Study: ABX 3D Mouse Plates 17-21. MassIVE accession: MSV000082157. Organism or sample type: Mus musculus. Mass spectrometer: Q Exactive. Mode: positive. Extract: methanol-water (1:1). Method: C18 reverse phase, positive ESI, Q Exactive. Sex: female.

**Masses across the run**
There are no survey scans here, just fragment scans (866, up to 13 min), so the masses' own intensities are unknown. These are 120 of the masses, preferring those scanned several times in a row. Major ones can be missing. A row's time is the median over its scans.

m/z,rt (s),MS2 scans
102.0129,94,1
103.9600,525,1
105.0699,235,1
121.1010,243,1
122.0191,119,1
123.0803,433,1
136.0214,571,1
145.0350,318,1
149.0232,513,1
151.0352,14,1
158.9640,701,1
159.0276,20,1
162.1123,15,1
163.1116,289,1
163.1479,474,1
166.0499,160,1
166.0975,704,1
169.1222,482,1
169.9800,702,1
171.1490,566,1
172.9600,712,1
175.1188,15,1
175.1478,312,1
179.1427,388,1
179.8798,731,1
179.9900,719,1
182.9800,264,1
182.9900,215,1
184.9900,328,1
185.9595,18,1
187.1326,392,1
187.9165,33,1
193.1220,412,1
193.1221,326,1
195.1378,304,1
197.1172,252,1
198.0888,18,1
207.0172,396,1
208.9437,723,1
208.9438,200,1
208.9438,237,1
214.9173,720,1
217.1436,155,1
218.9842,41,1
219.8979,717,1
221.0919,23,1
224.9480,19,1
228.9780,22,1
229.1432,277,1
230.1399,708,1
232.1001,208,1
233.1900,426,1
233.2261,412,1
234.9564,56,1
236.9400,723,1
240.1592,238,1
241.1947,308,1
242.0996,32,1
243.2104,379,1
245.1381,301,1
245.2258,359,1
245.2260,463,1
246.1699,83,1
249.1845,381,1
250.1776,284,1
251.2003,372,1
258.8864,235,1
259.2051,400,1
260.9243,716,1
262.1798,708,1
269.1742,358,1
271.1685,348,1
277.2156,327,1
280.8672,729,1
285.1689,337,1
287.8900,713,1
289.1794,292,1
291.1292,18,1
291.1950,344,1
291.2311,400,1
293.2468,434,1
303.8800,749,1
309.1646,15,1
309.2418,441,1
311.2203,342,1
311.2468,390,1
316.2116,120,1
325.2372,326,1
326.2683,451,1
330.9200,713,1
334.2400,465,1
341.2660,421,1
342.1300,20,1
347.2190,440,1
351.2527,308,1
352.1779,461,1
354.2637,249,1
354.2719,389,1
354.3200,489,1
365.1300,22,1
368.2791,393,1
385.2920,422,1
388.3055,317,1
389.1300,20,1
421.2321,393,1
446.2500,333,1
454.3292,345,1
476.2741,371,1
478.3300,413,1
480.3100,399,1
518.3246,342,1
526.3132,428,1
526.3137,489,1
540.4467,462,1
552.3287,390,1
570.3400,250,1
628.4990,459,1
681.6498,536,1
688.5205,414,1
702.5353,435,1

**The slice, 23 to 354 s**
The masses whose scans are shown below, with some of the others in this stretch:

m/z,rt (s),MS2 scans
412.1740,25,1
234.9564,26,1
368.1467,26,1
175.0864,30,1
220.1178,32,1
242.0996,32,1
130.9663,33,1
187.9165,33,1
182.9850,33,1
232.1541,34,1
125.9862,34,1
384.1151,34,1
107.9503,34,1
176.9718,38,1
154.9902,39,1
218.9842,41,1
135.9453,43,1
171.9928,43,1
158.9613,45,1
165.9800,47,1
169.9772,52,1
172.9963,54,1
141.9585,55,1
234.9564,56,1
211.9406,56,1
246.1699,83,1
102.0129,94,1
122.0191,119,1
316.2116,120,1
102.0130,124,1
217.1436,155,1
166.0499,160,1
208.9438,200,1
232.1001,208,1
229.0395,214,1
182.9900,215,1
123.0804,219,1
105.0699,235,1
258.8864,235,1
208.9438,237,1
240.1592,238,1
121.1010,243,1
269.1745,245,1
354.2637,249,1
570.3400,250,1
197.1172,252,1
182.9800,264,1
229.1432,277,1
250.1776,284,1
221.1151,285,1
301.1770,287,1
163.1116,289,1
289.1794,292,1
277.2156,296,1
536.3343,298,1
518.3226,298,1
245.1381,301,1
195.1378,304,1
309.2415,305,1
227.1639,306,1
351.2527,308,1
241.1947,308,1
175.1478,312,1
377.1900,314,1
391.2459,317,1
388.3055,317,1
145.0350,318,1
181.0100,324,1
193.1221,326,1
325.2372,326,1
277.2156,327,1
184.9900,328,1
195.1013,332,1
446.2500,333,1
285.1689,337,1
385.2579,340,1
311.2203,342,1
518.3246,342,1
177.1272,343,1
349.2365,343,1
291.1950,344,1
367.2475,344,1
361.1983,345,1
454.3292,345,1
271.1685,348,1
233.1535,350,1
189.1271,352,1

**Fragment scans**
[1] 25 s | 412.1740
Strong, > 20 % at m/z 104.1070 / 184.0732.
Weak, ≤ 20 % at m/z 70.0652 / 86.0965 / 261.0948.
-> A weak lead: LPC 8:2;O2, C16H30NO9P, [M+H]+.
Annotated peaks: m/z 70.0652 C4H8N+ | m/z 86.0965 C5H12N+ | m/z 104.1070 C5H14NO+ | m/z 184.0732 C5H15NO4P+

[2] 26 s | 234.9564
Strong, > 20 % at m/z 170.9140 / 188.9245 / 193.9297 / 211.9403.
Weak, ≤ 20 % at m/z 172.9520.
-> Reads as inorganic or metal-containing ion.

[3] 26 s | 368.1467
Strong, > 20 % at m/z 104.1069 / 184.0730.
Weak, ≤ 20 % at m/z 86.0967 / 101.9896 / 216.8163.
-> Best ion formula, uncertain: C14H27NO8P+. Another ion of the same compound would help confirm this.
Annotated peaks: m/z 86.0967 C5H12N+ | m/z 104.1069 C5H14NO+ | m/z 184.0730 C5H15NO4P+

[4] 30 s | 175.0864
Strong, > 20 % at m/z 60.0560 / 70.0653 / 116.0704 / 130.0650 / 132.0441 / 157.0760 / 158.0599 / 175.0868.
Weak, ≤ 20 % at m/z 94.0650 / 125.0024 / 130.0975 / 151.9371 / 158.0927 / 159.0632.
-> C10H11N2O+; most likely C10H10N2O as [M+H]+. No structure assigned.
Annotated peaks: m/z 70.0653 C4H8N+ | m/z 94.0650 C6H8N+ | m/z 130.0650 C9H8N+ | m/z 132.0441 C8H6NO+ | m/z 157.0760 C10H9N2+ | m/z 158.0599 C10H8NO+ | m/z 175.0868 C10H11N2O+ (precursor)

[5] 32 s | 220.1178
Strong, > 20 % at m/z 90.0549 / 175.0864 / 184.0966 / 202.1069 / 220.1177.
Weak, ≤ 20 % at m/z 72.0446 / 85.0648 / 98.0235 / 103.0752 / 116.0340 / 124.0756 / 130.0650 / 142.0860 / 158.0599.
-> [M+H]+, C9H17NO5, CC(C)(CO)C(O)C(=O)NCCC(=O)O, pantothenic acid [level 2]. (Organooxygen compounds).
Annotated peaks: m/z 72.0446 C3H6NO+ | m/z 85.0648 C5H9O+ | m/z 90.0549 C3H8NO2+ | m/z 98.0235 C4H4NO2+ | m/z 103.0752 C5H11O2+ (piece *C(O)C(C)(C)CO) | m/z 116.0340 C4H6NO3+ (piece *C(=O)NCCC(=O)O) | m/z 124.0756 C7H10NO+ | m/z 142.0860 C7H12NO2+ | m/z 184.0966 C9H14NO3+ | m/z 202.1069 C9H16NO4+ | m/z 220.1177 C9H18NO5+ (precursor)

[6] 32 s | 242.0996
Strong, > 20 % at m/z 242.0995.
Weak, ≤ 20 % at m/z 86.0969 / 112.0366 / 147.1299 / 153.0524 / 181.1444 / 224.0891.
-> Comes out with scan 5, and together they fit one molecule, C9H17NO5, as [M+H]+ there and [M+Na]+ here. Likely pantothenic acid, CC(C)(CO)C(O)C(=O)NCCC(=O)O (C9H17NO5, [M+Na]+).
Possible structures for C9H17NO5 [M+Na]+ (probability): 85% pantothenic acid, CC(C)(CO)C(O)C(=O)NCCC(=O)O | 15% other
Annotated peaks: m/z 86.0969 C5H12N+ | m/z 112.0366 C3H7NNaO2+ | m/z 153.0524 C6H10NaO3+ | m/z 224.0891 C9H15NNaO4+ | m/z 242.0995 C9H17NNaO5+ (precursor)

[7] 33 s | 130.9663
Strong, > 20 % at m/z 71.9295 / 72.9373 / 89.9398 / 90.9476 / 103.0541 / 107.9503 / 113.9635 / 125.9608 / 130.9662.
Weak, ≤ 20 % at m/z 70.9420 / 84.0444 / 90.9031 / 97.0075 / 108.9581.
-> Reads as inorganic or metal-containing ion.

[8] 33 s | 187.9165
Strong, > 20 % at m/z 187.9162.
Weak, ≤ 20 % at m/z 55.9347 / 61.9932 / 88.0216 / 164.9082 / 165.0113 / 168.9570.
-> Reads as inorganic or metal-containing ion.

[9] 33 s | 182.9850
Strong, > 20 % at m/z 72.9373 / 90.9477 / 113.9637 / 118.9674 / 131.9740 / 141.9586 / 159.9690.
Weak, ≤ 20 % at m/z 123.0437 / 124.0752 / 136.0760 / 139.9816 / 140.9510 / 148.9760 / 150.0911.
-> Reads as inorganic or metal-containing ion.

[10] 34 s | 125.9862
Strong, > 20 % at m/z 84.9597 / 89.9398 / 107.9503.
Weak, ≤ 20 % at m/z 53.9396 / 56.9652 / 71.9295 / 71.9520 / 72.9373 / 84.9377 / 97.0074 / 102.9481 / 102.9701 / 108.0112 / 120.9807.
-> Reads as inorganic or metal-containing ion.

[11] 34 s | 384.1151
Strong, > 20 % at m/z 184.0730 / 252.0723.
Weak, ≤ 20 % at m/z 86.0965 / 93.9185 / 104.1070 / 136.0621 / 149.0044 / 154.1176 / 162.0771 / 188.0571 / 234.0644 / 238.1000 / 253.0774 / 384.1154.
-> Precursor loses C5H8O4 to 252.0723. Tentative formulas, best first: C14H18N5O8+, score 0.55. The first would be C14H17N5O8 as [M+H]+. If C14H18N5O8+: peaks explained: 252.0723 C9H10N5O4+, 188.0571 C8H6N5O+, 162.0771 C7H8N5+, 136.0621 C5H6N5+, 86.0965 C5H12N+. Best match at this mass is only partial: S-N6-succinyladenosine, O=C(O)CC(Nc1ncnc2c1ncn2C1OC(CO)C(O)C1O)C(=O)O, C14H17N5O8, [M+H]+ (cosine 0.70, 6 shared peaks).

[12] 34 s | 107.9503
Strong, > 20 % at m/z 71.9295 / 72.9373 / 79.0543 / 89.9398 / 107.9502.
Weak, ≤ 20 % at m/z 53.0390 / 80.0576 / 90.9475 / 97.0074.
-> Reads as inorganic or metal-containing ion.

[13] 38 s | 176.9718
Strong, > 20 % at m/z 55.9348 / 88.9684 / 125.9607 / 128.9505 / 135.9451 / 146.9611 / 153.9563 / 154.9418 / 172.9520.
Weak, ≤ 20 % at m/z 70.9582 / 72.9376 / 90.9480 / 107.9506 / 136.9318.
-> Likely iron adduct ion: FeC4H6N2ONa+.

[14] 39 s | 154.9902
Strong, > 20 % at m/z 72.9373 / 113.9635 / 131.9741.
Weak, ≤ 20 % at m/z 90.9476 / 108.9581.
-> Reads as inorganic or metal-containing ion.

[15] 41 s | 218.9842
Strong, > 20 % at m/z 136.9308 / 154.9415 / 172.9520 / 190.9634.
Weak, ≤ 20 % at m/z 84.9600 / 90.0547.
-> Reads as inorganic or metal-containing ion.

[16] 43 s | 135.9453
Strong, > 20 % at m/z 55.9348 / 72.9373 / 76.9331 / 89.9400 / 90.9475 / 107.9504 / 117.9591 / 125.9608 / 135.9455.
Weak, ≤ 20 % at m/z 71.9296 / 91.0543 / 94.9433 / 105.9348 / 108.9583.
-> Reads as inorganic or metal-containing ion.

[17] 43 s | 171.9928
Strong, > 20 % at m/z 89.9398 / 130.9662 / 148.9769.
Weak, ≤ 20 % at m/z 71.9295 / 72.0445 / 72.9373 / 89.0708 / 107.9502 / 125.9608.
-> Reads as inorganic or metal-containing ion.

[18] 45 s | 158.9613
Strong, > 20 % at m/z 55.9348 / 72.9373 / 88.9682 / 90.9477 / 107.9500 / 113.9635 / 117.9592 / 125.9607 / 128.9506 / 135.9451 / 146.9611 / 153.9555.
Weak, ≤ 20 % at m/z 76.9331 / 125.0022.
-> Reads as inorganic or metal-containing ion.

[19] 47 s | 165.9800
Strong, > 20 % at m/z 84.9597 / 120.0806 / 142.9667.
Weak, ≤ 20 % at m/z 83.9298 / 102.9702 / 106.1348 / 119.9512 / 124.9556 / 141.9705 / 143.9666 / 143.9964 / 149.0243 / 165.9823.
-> Reads as inorganic or metal-containing ion.

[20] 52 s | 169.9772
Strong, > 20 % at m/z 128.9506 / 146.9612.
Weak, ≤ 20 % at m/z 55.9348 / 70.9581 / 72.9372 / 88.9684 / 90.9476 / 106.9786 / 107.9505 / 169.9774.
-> Reads as inorganic or metal-containing ion.

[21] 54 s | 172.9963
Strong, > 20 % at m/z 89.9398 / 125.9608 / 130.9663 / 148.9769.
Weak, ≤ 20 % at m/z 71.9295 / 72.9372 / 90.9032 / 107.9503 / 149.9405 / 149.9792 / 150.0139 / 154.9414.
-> Reads as inorganic or metal-containing ion.

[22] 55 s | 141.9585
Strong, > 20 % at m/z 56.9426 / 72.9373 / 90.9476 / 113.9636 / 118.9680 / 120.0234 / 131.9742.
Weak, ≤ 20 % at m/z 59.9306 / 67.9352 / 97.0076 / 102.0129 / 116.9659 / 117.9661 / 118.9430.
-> Reads as inorganic or metal-containing ion.

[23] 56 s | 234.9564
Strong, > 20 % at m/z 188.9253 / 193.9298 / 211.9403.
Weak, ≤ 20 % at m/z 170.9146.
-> Reads as inorganic or metal-containing ion.

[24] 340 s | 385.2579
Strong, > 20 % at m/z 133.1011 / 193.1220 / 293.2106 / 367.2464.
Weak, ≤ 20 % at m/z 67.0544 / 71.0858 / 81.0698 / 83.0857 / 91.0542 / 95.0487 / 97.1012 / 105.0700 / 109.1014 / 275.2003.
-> A weak lead: MG 18:3;O2, C21H36O6, [M+H]+.
Annotated peaks: m/z 67.0544 C5H7+ | m/z 71.0858 C5H11+ | m/z 81.0698 C6H9+ | m/z 83.0857 C6H11+ | m/z 91.0542 C7H7+ | m/z 95.0487 C6H7O+ | m/z 97.1012 C7H13+ | m/z 105.0700 C8H9+ | m/z 109.1014 C8H13+ | m/z 133.1011 C10H13+ | m/z 193.1220 C12H17O2+ | m/z 275.2003 C18H27O2+ | m/z 293.2106 C18H29O3+ | m/z 367.2464 C21H35O5+

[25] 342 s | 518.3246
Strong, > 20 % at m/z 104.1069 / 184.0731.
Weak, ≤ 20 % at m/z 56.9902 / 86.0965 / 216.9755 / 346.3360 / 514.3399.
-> lysophosphatidylcholine; LPC 18:3; C26H48NO7P; [M+H]+.
Annotated peaks: m/z 86.0965 C5H12N+ | m/z 104.1069 C5H14NO+ | m/z 184.0731 C5H15NO4P+

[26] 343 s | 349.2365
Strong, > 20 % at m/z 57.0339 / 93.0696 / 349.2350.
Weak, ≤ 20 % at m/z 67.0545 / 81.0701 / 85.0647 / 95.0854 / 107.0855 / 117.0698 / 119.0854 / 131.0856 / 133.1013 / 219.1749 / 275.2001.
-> Ion formula C21H33O4+; adduct and structure open.
Annotated peaks: m/z 57.0339 C3H5O+ | m/z 67.0545 C5H7+ | m/z 81.0701 C6H9+ | m/z 85.0647 C5H9O+ | m/z 93.0696 C7H9+ | m/z 95.0854 C7H11+ | m/z 107.0855 C8H11+ | m/z 117.0698 C9H9+ | m/z 119.0854 C9H11+ | m/z 131.0856 C10H11+ | m/z 133.1013 C10H13+ | m/z 219.1749 C15H23O+ | m/z 275.2001 C18H27O2+ | m/z 349.2350 C21H33O4+ (precursor)

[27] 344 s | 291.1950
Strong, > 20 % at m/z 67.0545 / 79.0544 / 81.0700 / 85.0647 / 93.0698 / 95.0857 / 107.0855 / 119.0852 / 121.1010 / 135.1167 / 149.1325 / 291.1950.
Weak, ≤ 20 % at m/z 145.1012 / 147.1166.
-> Level 3: related to FA 18:4, with +O -H2 (+13.9793 Da). 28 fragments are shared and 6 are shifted. So [M+H]+ of C18H26O3. Reads as CH2 oxidized to a carbonyl. The link is tentative.
Annotated peaks: m/z 67.0545 C5H7+ | m/z 79.0544 C6H7+ | m/z 81.0700 C6H9+ | m/z 85.0647 C5H9O+ | m/z 93.0698 C7H9+ | m/z 95.0857 C7H11+ | m/z 107.0855 C8H11+ | m/z 119.0852 C9H11+ | m/z 121.1010 C9H13+ | m/z 135.1167 C10H15+ | m/z 145.1012 C11H13+ | m/z 147.1166 C11H15+ | m/z 149.1325 C11H17+ | m/z 291.1950 C18H27O3+ (precursor)

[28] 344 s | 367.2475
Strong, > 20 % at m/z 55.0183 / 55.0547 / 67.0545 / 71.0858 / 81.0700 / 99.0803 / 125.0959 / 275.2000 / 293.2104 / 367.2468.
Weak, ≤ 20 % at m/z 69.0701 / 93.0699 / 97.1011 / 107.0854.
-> Elutes with scan 24, and together they fit one molecule, C21H36O6, as [M+H]+ there and [M+H-H2O]+ here. So this ion is probably C21H35O5+.
Annotated peaks: m/z 55.0183 C3H3O+ | m/z 55.0547 C4H7+ | m/z 67.0545 C5H7+ | m/z 69.0701 C5H9+ | m/z 71.0858 C5H11+ | m/z 81.0700 C6H9+ | m/z 93.0699 C7H9+ | m/z 97.1011 C7H13+ | m/z 99.0803 C6H11O+ | m/z 107.0854 C8H11+ | m/z 125.0959 C8H13O+ | m/z 275.2000 C18H27O2+ | m/z 293.2104 C18H29O3+ | m/z 367.2468 C21H35O5+ (precursor)

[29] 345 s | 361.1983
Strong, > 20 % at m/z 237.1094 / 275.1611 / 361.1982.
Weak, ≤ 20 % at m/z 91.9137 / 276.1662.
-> C19H30NaO5+; most likely C19H30O5 as [M+Na]+. No structure assigned.
Annotated peaks: m/z 237.1094 C11H18NaO4+ | m/z 275.1611 C15H24NaO3+ | m/z 361.1982 C19H30NaO5+ (precursor)

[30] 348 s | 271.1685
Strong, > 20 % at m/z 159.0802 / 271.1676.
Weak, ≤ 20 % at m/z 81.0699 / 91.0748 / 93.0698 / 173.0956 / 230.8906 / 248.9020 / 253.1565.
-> Best ion formula, uncertain: C18H23O2+.
Annotated peaks: m/z 81.0699 C6H9+ | m/z 91.0748 C4H11O2+ | m/z 93.0698 C7H9+ | m/z 159.0802 C11H11O+ | m/z 173.0956 C12H13O+ | m/z 271.1676 C18H23O2+ (precursor)

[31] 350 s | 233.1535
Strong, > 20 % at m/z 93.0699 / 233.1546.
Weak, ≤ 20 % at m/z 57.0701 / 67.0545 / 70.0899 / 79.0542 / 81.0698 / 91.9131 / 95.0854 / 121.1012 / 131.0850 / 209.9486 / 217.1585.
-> Ion formula C15H21O2+; adduct and structure open.
Annotated peaks: m/z 57.0701 C4H9+ | m/z 67.0545 C5H7+ | m/z 79.0542 C6H7+ | m/z 81.0698 C6H9+ | m/z 93.0699 C7H9+ | m/z 95.0854 C7H11+ | m/z 121.1012 C9H13+ | m/z 131.0850 C10H11+ | m/z 233.1546 C15H21O2+ (precursor)

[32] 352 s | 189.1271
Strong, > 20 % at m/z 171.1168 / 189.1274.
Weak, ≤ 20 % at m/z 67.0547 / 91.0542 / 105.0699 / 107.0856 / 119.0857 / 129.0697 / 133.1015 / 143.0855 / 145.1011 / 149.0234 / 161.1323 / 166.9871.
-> Ion formula C13H17O+; adduct and structure open.
Annotated peaks: m/z 67.0547 C5H7+ | m/z 91.0542 C7H7+ | m/z 105.0699 C8H9+ | m/z 107.0856 C8H11+ | m/z 119.0857 C9H11+ | m/z 129.0697 C10H9+ | m/z 133.1015 C10H13+ | m/z 143.0855 C11H11+ | m/z 145.1011 C11H13+ | m/z 161.1323 C12H17+ | m/z 171.1168 C13H15+ | m/z 189.1274 C13H17O+ (precursor)

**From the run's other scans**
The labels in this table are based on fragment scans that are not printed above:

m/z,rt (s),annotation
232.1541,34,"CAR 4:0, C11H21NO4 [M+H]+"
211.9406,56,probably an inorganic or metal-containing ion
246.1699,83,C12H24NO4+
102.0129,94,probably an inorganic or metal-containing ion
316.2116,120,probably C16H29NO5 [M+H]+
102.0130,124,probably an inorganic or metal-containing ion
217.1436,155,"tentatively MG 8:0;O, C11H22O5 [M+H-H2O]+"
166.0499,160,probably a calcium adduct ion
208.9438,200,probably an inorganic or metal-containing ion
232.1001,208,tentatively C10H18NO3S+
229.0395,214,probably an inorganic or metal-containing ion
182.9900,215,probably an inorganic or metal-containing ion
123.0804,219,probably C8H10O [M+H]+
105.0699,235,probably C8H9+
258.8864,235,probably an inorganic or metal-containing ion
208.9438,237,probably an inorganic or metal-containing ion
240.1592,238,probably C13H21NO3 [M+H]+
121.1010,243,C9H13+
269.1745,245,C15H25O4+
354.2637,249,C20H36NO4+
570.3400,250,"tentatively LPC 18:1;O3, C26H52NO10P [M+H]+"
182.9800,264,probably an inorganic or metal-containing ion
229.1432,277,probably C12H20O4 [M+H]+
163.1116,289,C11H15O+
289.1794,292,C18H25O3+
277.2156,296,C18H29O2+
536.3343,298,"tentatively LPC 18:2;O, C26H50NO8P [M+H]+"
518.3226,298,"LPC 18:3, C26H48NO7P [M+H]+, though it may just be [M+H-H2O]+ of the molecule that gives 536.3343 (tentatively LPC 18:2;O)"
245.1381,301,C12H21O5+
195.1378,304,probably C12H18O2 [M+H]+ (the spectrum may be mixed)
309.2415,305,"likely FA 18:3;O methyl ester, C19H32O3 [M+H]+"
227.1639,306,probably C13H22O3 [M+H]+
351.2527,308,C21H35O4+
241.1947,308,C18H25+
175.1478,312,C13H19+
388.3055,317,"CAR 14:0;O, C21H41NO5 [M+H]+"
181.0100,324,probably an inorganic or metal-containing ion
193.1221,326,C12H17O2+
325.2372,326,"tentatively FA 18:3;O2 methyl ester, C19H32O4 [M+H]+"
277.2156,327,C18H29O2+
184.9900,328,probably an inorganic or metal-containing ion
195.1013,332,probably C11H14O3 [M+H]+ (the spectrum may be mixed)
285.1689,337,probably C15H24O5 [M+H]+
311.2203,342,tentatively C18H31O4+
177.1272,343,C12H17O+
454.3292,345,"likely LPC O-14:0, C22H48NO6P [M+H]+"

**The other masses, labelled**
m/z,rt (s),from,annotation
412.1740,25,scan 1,"tentatively LPC 8:2;O2, C16H30NO9P [M+H]+"
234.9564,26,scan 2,probably an inorganic or metal-containing ion
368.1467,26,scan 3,tentatively C14H27NO8P+
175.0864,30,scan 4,probably C10H10N2O [M+H]+
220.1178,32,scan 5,"putatively pantothenic acid, C9H17NO5 [M+H]+"
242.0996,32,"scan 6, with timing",probably [M+Na]+ of the molecule that gives 220.1178 (putatively pantothenic acid)
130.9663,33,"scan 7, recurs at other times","probably an inorganic or metal-containing ion (perhaps background, or a peak's tail)"
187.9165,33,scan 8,probably an inorganic or metal-containing ion
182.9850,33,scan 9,probably an inorganic or metal-containing ion
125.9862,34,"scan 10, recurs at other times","probably an inorganic or metal-containing ion (perhaps background, or a peak's tail)"
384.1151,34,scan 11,no label
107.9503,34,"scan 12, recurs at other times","probably an inorganic or metal-containing ion (perhaps background, or a peak's tail)"
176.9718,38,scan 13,probably an iron adduct ion
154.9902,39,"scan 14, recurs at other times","probably an inorganic or metal-containing ion (perhaps background, or a peak's tail)"
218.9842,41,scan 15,probably an inorganic or metal-containing ion
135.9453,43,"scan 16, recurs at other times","probably an inorganic or metal-containing ion (perhaps background, or a peak's tail)"
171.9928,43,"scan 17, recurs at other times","probably an inorganic or metal-containing ion (perhaps background, or a peak's tail)"
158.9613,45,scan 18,probably an inorganic or metal-containing ion
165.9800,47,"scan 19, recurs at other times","probably an inorganic or metal-containing ion (perhaps background, or a peak's tail)"
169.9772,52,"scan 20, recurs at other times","probably an inorganic or metal-containing ion (perhaps background, or a peak's tail)"
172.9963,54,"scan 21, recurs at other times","probably an inorganic or metal-containing ion (perhaps background, or a peak's tail)"
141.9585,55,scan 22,probably an inorganic or metal-containing ion
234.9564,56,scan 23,probably an inorganic or metal-containing ion
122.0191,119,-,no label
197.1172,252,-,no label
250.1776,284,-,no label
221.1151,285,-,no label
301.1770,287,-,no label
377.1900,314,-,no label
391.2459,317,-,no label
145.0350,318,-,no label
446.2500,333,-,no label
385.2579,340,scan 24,"tentatively MG 18:3;O2, C21H36O6 [M+H]+"
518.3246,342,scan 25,"LPC 18:3, C26H48NO7P [M+H]+"
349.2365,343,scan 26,C21H33O4+
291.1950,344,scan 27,probably C18H26O3 [M+H]+
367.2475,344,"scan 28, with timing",probably [M+H-H2O]+ of the molecule that gives 385.2579 (tentatively MG 18:3;O2)
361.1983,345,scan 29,probably C19H30O5 [M+Na]+
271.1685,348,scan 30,tentatively C18H23O2+
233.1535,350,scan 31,C15H21O2+
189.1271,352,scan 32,C13H17O+

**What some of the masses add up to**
- At 32 s, 2 masses probably come from one molecule, putatively pantothenic acid (C9H17NO5): 220.1178 [M+H]+ and 242.0996 [M+Na]+.
- At 340 s, 2 masses probably come from one molecule, tentatively MG 18:3;O2 (C21H36O6): 385.2579 [M+H]+ and 367.2475 [M+H-H2O]+.